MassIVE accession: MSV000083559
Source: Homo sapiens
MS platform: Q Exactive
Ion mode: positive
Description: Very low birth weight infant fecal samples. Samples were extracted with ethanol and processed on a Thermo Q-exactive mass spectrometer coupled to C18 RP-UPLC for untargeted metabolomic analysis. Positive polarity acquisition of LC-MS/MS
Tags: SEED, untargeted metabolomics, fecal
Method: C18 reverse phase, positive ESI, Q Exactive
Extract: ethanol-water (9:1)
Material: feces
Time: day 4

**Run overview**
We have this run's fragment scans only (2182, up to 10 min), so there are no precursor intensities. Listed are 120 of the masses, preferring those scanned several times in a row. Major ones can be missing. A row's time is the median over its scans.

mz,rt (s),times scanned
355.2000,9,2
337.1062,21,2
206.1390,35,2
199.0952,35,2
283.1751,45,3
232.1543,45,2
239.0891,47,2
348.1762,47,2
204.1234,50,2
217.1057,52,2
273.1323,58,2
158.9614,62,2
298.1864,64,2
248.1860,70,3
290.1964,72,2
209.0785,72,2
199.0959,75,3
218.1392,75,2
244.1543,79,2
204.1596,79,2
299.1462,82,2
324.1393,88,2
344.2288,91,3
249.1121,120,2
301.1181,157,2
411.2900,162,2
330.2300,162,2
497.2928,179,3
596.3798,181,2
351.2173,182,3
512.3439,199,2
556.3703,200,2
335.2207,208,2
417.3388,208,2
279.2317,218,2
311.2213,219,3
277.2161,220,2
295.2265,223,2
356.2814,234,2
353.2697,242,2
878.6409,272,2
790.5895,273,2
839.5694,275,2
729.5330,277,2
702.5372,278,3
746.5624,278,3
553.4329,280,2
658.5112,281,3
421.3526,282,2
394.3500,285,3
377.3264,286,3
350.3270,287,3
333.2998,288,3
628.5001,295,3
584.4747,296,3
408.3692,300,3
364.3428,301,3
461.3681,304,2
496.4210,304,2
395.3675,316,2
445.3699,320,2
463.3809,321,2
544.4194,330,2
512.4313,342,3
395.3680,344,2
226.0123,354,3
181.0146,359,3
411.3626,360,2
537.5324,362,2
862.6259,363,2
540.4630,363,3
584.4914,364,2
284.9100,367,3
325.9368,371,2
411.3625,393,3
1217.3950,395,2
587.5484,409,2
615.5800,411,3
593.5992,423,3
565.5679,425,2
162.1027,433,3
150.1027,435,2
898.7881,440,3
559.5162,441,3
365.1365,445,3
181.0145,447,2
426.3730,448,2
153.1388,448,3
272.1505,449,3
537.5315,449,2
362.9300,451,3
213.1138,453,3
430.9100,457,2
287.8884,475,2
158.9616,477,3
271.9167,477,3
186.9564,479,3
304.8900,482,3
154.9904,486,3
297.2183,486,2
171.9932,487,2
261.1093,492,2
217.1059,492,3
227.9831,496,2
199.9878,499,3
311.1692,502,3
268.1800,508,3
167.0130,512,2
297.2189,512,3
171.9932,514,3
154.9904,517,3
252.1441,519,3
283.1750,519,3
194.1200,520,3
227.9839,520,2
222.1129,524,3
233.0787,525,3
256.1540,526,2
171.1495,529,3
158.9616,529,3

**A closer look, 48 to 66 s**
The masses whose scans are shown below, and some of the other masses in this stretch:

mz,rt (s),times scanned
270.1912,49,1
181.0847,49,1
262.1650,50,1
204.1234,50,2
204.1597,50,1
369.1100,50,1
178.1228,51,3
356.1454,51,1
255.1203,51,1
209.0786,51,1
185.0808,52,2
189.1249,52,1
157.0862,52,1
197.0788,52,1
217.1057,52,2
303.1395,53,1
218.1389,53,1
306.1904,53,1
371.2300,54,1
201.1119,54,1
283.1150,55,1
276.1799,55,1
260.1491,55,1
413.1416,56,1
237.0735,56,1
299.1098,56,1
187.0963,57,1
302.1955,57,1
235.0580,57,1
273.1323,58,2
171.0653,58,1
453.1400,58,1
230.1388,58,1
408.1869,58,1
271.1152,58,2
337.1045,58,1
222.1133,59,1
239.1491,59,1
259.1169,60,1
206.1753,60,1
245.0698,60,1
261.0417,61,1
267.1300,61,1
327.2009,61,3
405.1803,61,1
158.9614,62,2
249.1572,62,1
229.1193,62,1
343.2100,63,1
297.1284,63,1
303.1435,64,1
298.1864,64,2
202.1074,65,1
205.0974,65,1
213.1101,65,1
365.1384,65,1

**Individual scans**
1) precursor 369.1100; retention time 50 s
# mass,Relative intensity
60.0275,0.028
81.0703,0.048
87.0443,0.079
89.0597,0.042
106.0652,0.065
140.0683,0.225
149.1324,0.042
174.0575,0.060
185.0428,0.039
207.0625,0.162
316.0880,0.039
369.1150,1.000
By mass alone: 149.1324 C11H17+, 106.0652 C7H8N+, 89.0597 C4H9O2+, 87.0443 C4H7O2+, 81.0703 C6H9+.

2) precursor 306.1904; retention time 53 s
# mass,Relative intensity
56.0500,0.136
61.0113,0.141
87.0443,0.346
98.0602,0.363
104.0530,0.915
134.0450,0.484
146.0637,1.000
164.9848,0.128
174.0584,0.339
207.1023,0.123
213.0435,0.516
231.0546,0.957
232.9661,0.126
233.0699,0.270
The ion is C14H28NO6+. This scan alone may not settle the call. Some main peaks are unassigned, so the spectrum may be mixed.

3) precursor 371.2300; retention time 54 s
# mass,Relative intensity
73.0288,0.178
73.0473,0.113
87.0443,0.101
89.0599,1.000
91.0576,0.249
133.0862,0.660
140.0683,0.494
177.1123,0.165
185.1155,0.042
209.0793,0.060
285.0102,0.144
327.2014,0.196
Tentatively Octaethylene glycol, OCCOCCOCCOCCOCCOCCOCCOCCO (C16H34O9, [M+H]+). (p = 0.50). Class: Organooxygen compounds.
Possible structures for C16H34O9 [M+H]+ (probability): Octaethylene glycol, OCCOCCOCCOCCOCCOCCOCCOCCO 0.50; none of these 0.50
Peak assignments: 327.2014 = C14H31O8+ (C2H4O lost); 177.1123 = C8H17O4+; 133.0862 = C6H13O3+; 89.0599 = C4H9O2+; 87.0443 = C4H7O2+; 73.0288 = C3H5O2+

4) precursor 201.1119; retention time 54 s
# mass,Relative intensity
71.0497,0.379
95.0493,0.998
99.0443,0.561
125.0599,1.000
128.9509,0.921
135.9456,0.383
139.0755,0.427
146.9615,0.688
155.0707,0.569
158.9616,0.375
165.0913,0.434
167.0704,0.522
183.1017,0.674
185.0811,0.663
Ion C10H17O4+, likely [M+H]+ of C10H16O4; structure open. (p = 0.87).
Peak assignments: 185.0811 = C9H13O4+ (CH4 lost); 183.1017 = C10H15O3+ (H2O lost); 167.0704 = C9H11O3+; 165.0913 = C10H13O2+ (2 H2O lost); 155.0707 = C8H11O3+ (C2H6O lost); 139.0755 = C8H11O2+ (C2H6O2 lost); 125.0599 = C7H9O2+ (C3H8O2 lost); 99.0443 = C5H7O2+; 95.0493 = C6H7O+; 71.0497 = C4H7O+

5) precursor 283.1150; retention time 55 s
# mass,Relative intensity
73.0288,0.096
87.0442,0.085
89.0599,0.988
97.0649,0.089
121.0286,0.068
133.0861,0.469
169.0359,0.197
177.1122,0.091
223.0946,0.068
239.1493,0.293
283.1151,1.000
Ion formula probably C12H20NaO6+. (p = 0.52).
Peak assignments: 283.1151 = C12H20NaO6+ precursor; 223.0946 = C10H16NaO4+ (C2H4O2 lost); 177.1122 = C8H17O4+; 133.0861 = C6H13O3+; 121.0286 = C7H5O2+; 97.0649 = C6H9O+; 89.0599 = C4H9O2+; 87.0442 = C4H7O2+; 73.0288 = C3H5O2+

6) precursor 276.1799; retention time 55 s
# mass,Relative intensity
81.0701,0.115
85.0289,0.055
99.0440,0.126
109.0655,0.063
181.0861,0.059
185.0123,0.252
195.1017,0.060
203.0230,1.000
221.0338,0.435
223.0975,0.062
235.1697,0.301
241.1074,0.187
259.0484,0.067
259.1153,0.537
Ion formula probably C13H26NO5+. This scan alone may not settle the call. Some main peaks are unassigned, so the spectrum may be mixed.

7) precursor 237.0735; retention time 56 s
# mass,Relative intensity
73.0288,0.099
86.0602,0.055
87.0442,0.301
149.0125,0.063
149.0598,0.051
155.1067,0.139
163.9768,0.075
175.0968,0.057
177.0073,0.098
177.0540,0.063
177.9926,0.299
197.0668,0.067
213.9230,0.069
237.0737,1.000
Ion formula probably C10H14NaO5+. This scan alone may not settle the call.

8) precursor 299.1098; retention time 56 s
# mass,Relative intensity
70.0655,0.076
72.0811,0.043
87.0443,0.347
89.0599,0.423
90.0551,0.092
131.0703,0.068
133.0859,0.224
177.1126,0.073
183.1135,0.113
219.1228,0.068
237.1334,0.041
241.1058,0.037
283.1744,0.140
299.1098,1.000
By mass alone: 90.0551 C3H8NO2+, 89.0599 C4H9O2+, 87.0443 C4H7O2+, 72.0811 C4H10N+, 70.0655 C4H8N+.

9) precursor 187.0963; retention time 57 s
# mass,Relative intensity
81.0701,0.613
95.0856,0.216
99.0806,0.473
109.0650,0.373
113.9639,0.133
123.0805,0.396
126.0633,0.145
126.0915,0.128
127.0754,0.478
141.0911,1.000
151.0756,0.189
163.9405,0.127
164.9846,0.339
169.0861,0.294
The ion is C9H15O4+. This scan alone may not settle the call. (p = 0.98).
Peak assignments: 169.0861 = C9H13O3+ (H2O lost); 151.0756 = C9H11O2+ (2 H2O lost); 141.0911 = C8H13O2+ (CH2O2 lost); 127.0754 = C7H11O2+ (C2H4O2 lost); 123.0805 = C8H11O+ (CH2O2 + H2O lost); 109.0650 = C7H9O+ (C2H6O3 lost); 99.0806 = C6H11O+ (C3H4O3 lost); 95.0856 = C7H11+ (C2H4O4 lost); 81.0701 = C6H9+

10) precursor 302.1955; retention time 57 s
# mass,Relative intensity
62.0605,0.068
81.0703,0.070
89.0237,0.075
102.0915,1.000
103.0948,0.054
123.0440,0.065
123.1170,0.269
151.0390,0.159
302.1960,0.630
Tentatively CC1(C)CC(OC(=O)CCC(=O)O)CC(C)(C)N1CCO (C15H27NO5, [M+H]+). (p = 0.63).
Possible structures for C15H27NO5 [M+H]+ (probability): CC1(C)CC(OC(=O)CCC(=O)O)CC(C)(C)N1CCO 0.63; CC1(C)CC(O)CC(C)(C)N1CCOC(=O)CCC(=O)O 0.05; CCON1C(C)(C)CC(OC(=O)CCC(=O)O)CC1(C)C 0.04; CC(O)N1C(C)(C)CC(OC(=O)CCC(=O)O)CC1(C)C 0.03; none of these 0.25
Peak assignments: 302.1960 = C15H28NO5+ precursor; 151.0390 = C8H7O3+; 123.1170 = C9H15+; 123.0440 = C7H7O2+; 102.0915 = C5H12NO+; 89.0237 = C3H5O3+; 81.0703 = C6H9+; 62.0605 = C2H8NO+

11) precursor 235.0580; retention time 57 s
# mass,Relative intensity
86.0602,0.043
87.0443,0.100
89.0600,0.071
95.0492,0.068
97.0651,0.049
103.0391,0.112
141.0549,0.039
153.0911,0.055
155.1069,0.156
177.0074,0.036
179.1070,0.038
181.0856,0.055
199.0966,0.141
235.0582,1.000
Ion formula probably C10H12NaO5+. Another ion of the same compound would help confirm this. (p = 0.70).
Peak assignments: 235.0582 = C10H12NaO5+ precursor; 141.0549 = C7H9O3+ (C3H3NaO2 lost); 103.0391 = C4H7O3+; 97.0651 = C6H9O+; 95.0492 = C6H7O+; 89.0600 = C4H9O2+; 87.0443 = C4H7O2+

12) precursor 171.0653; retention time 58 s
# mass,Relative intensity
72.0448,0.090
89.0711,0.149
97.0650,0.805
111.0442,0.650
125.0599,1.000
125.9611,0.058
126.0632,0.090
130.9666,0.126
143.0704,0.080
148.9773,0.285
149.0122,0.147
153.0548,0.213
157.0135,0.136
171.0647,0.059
Ion C8H11O4+, likely [M+H]+ of C8H10O4; structure open. (p = 0.86).
Peak assignments: 171.0647 = C8H11O4+ precursor; 153.0548 = C8H9O3+ (H2O lost); 143.0704 = C7H11O3+ (CO lost); 125.0599 = C7H9O2+ (CH2O2 lost); 111.0442 = C6H7O2+ (C2H4O2 lost); 97.0650 = C6H9O+ (C2H2O3 lost)

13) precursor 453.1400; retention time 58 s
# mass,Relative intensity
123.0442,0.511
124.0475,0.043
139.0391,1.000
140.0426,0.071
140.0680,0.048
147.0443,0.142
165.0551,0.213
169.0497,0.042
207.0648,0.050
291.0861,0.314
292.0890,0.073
[M+H]+ of C21H24O11; a weak lead is Catechin 7-O-glucopyranoside, OCC1OC(Oc2cc(O)c3c(c2)OC(c2ccc(O)c(O)c2)C(O)C3)C(O)C(O)C1O or something close to it. (p = 0.50).
Peak assignments: 291.0861 = C15H15O6+; 207.0648 = C11H11O4+; 169.0497 = C8H9O4+; 165.0551 = C9H9O3+; 147.0443 = C9H7O2+; 139.0391 = C7H7O3+; 123.0442 = C7H7O2+

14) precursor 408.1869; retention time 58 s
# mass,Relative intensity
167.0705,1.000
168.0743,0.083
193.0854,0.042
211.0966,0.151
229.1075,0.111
[M+NH4]+ of C17H26O10; a weak lead is COc1cc(CC(O)CO)cc(OC)c1OC1OC(CO)C(O)C(O)C1O or something close to it. (p = 0.53).
Peak assignments: 229.1075 = C11H17O5+; 211.0966 = C11H15O4+; 193.0854 = C11H13O3+; 167.0705 = C9H11O3+

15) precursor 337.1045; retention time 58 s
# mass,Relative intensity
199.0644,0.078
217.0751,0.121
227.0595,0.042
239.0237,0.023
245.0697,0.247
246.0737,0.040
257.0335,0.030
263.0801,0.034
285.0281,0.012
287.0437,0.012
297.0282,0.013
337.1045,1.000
Ion formula probably C18H18NaO5+. This scan alone may not settle the call.

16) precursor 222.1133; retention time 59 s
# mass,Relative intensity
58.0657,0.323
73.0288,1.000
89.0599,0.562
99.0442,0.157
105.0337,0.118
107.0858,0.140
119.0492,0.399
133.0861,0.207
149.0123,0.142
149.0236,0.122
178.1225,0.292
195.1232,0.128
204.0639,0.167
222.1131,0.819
Ion C12H16NO3+, likely [M+H]+ of C12H15NO3; structure open. This scan alone may not settle the call. (p = 0.79).
Peak assignments: 222.1131 = C12H16NO3+ precursor; 178.1225 = C11H16NO+ (CO2 lost); 149.0236 = C8H5O3+ (C4H11N lost); 119.0492 = C8H7O+; 107.0858 = C8H11+; 105.0337 = C7H5O+; 99.0442 = C5H7O2+; 73.0288 = C3H5O2+; 58.0657 = C3H8N+

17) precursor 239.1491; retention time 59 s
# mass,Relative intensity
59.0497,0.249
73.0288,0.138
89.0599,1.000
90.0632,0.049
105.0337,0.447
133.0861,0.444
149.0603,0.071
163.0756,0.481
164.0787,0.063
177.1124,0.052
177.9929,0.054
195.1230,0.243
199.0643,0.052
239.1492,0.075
Likely pentaethylene glycol, OCCOCCOCCOCCOCCO or a close isomer (C10H22O6, [M+H]+). (p = 0.72). Class: Organooxygen compounds.
Possible structures for C10H22O6 [M+H]+ (probability): pentaethylene glycol, OCCOCCOCCOCCOCCO 0.45; none of these 0.55
Peak assignments: 239.1492 = C10H23O6+ precursor; 195.1230 = C8H19O5+ (C2H4O lost); 177.1124 = C8H17O4+ (C2H6O2 lost); 133.0861 = C6H13O3+; 105.0337 = C7H5O+; 89.0599 = C4H9O2+; 73.0288 = C3H5O2+; 59.0497 = C3H7O+

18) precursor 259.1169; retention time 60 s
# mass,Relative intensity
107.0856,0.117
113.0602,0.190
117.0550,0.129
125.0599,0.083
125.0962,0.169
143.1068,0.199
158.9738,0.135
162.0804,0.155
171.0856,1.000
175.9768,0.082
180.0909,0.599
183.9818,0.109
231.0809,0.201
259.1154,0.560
By mass alone: 117.0550 C5H9O3+, 113.0602 C6H9O2+, 107.0856 C8H11+.

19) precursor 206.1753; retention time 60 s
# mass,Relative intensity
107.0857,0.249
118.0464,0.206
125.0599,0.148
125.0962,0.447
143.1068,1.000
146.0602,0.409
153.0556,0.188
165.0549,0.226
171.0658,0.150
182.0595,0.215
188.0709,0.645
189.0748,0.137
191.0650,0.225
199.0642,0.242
Ion C10H24NO3+, likely [M+NH4]+ of C10H20O3; structure open. Some main peaks are unassigned, so the spectrum may be mixed.

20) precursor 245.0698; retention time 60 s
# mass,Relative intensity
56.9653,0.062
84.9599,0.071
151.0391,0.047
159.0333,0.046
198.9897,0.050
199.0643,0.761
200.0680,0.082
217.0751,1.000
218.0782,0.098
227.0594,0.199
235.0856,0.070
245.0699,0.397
Reads as metal adduct ion. (p = 0.85)

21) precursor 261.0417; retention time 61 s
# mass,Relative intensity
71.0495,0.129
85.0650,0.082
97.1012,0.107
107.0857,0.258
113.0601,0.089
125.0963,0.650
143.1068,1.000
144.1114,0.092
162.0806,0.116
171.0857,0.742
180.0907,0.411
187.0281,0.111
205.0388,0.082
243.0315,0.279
Mass differences fit H2O to 243.0315. By mass alone: 113.0601 C6H9O2+, 107.0857 C8H11+, 85.0650 C5H9O+, 71.0495 C4H7O+.

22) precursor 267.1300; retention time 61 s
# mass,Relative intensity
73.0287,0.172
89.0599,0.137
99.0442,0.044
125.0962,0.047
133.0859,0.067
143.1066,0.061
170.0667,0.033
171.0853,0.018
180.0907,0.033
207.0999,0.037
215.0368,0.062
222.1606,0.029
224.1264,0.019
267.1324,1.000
Ranked ion formulas (unconfirmed): C8H19N4O6+, score 0.69. The first would be C8H18N4O6 as [M+H]+. Under C8H19N4O6+: peaks explained: 170.0667 C4H12NO6+, 133.0859 C6H13O3+, 99.0442 C5H7O2+, 89.0599 C4H9O2+, 73.0287 C3H5O2+.

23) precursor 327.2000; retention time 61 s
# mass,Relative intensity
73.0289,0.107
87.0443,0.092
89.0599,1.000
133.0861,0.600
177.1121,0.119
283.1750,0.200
Tentatively heptaethylene glycol, OCCOCCOCCOCCOCCOCCOCCO (C14H30O8, [M+H]+). (p = 0.59).
Possible structures for C14H30O8 [M+H]+ (probability): heptaethylene glycol, OCCOCCOCCOCCOCCOCCOCCO 0.59; none of these 0.41
Peak assignments: 283.1750 = C12H27O7+ (C2H4O lost); 177.1121 = C8H17O4+; 133.0861 = C6H13O3+; 89.0599 = C4H9O2+; 87.0443 = C4H7O2+; 73.0289 = C3H5O2+

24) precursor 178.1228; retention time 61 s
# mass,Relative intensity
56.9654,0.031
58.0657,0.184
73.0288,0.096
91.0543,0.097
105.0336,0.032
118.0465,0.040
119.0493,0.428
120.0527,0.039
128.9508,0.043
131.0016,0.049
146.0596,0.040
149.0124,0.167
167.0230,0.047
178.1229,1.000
Ion C11H16NO+, likely [M]+ of C11H16NO; structure open. (p = 0.81).
Possible structures for C11H16NO [M]+ (probability): trimethyl(phenacyl)azanium, C[N+](C)(C)CC(=O)c1ccccc1 0.50; none of these 0.50
Peak assignments: 178.1229 = C11H16NO+ precursor; 119.0493 = C8H7O+ (C3H9N lost); 105.0336 = C7H5O+ (C4H11N lost); 91.0543 = C7H7+ (C4H9NO lost); 58.0657 = C3H8N+

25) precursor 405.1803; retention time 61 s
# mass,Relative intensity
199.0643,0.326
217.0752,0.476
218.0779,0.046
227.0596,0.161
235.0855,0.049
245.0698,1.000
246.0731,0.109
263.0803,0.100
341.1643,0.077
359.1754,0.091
Ranked ion formulas (unconfirmed): C16H29N4O6S+, score 0.31.

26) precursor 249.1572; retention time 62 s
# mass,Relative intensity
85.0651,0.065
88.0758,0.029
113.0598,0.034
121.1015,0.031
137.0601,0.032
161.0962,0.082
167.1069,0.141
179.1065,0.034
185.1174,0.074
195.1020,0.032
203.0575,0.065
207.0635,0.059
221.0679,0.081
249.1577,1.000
Ion formula probably C12H22N2NaO2+. This scan alone may not settle the call. (p = 0.90).
Peak assignments: 249.1577 = C12H22N2NaO2+ precursor; 179.1065 = C11H15O2+; 167.1069 = C10H15O2+ (C2H7N2Na lost); 161.0962 = C11H13O+; 137.0601 = C8H9O2+; 121.1015 = C9H13+; 113.0598 = C6H9O2+; 88.0758 = C4H10NO+; 85.0651 = C5H9O+

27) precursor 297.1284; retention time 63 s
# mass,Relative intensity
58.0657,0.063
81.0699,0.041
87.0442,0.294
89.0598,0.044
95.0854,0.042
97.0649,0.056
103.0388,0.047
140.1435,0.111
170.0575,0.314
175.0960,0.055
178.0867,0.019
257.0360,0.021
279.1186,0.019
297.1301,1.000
By mass alone: 140.1435 C9H18N+, 103.0388 C4H7O3+, 95.0854 C7H11+, 89.0598 C4H9O2+, 87.0442 C4H7O2+, 81.0699 C6H9+, 58.0657 C3H8N+.

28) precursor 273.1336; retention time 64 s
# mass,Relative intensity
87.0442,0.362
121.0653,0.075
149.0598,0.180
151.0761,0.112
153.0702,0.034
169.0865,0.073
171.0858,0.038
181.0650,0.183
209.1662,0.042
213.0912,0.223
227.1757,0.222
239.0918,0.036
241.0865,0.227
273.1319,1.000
By mass alone: 121.0653 C8H9O+, 87.0442 C4H7O2+.

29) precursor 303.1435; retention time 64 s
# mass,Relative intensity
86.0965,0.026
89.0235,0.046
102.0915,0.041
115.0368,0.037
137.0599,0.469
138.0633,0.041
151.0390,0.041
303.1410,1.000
Ion formula probably C12H24NaO7+. (p = 0.57).
Peak assignments: 303.1410 = C12H24NaO7+ precursor; 151.0390 = C8H7O3+; 137.0599 = C8H9O2+; 115.0368 = C3H8NaO3+; 89.0235 = C3H5O3+

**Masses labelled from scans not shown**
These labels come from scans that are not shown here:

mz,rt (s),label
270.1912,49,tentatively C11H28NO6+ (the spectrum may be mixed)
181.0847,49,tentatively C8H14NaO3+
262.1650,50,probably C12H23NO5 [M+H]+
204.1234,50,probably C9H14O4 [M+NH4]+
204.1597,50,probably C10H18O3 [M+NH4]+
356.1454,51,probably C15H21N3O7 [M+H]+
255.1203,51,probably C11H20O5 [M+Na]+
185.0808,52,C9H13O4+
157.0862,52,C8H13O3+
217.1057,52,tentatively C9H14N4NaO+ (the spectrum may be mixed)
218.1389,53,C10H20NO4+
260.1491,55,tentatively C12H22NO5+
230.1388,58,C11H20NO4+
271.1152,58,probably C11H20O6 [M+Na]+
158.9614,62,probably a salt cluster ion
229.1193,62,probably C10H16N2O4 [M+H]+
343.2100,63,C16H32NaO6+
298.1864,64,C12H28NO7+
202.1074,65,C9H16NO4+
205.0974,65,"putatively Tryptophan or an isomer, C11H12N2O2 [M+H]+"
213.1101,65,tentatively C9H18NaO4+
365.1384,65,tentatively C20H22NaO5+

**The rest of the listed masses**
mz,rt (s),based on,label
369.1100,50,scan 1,unknown
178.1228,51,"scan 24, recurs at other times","probably C11H16NO [M]+ (perhaps background, or a peak's tail)"
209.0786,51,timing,probably [M+Na]+ of the molecule that gives 204.1234 (C9H14O4)
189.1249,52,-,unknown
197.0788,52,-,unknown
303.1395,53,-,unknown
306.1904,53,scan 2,probably C14H28NO6+ (the spectrum may be mixed)
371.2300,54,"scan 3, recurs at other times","tentatively Octaethylene glycol, C16H34O9 [M+H]+, usually a lab contaminant (perhaps background, or a peak's tail)"
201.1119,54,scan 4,probably C10H16O4 [M+H]+
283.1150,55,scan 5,tentatively C12H20NaO6+
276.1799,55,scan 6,tentatively C13H26NO5+ (the spectrum may be mixed)
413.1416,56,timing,probably [M+Na]+ of the molecule that gives 408.1869 (tentatively COc1cc(CC(O)CO)cc(OC)c1OC1OC(CO)C(O)C(O)C1O or an isomer)
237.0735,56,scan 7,tentatively C10H14NaO5+
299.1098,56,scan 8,unknown
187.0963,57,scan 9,probably C9H15O4+
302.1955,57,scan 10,"tentatively CC1(C)CC(OC(=O)CCC(=O)O)CC(C)(C)N1CCO, C15H27NO5 [M+H]+, usually a lab contaminant"
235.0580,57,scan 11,tentatively C10H12NaO5+
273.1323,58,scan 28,unknown
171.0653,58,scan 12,probably C8H10O4 [M+H]+
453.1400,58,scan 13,"tentatively Catechin 7-O-glucopyranoside or an isomer, C21H24O11 [M+H]+"
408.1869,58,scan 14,"tentatively COc1cc(CC(O)CO)cc(OC)c1OC1OC(CO)C(O)C(O)C1O or an isomer, C17H26O10 [M+NH4]+"
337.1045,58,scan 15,tentatively C18H18NaO5+
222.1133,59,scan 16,probably C12H15NO3 [M+H]+
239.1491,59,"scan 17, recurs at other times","likely pentaethylene glycol or an isomer, C10H22O6 [M+H]+, usually a lab contaminant (perhaps background, or a peak's tail)"
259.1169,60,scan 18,unknown
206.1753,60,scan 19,probably C10H20O3 [M+NH4]+ (the spectrum may be mixed)
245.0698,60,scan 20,probably a metal adduct ion
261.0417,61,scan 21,unknown
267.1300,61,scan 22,unknown
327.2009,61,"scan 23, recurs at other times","tentatively heptaethylene glycol, C14H30O8 [M+H]+, usually a lab contaminant (perhaps background, or a peak's tail)"
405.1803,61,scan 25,unknown
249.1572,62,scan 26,tentatively C12H22N2NaO2+
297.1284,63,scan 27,unknown
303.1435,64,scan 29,tentatively C12H24NaO7+

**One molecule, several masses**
- At 50 s, 2 masses probably come from one molecule, C9H14O4: 204.1234 [M+NH4]+ and 209.0786 [M+Na]+.
- At 58 s, 2 masses probably come from one molecule, tentatively COc1cc(CC(O)CO)cc(OC)c1OC1OC(CO)C(O)C(O)C1O or an isomer (C17H26O10): 408.1869 [M+NH4]+ and 413.1416 [M+Na]+.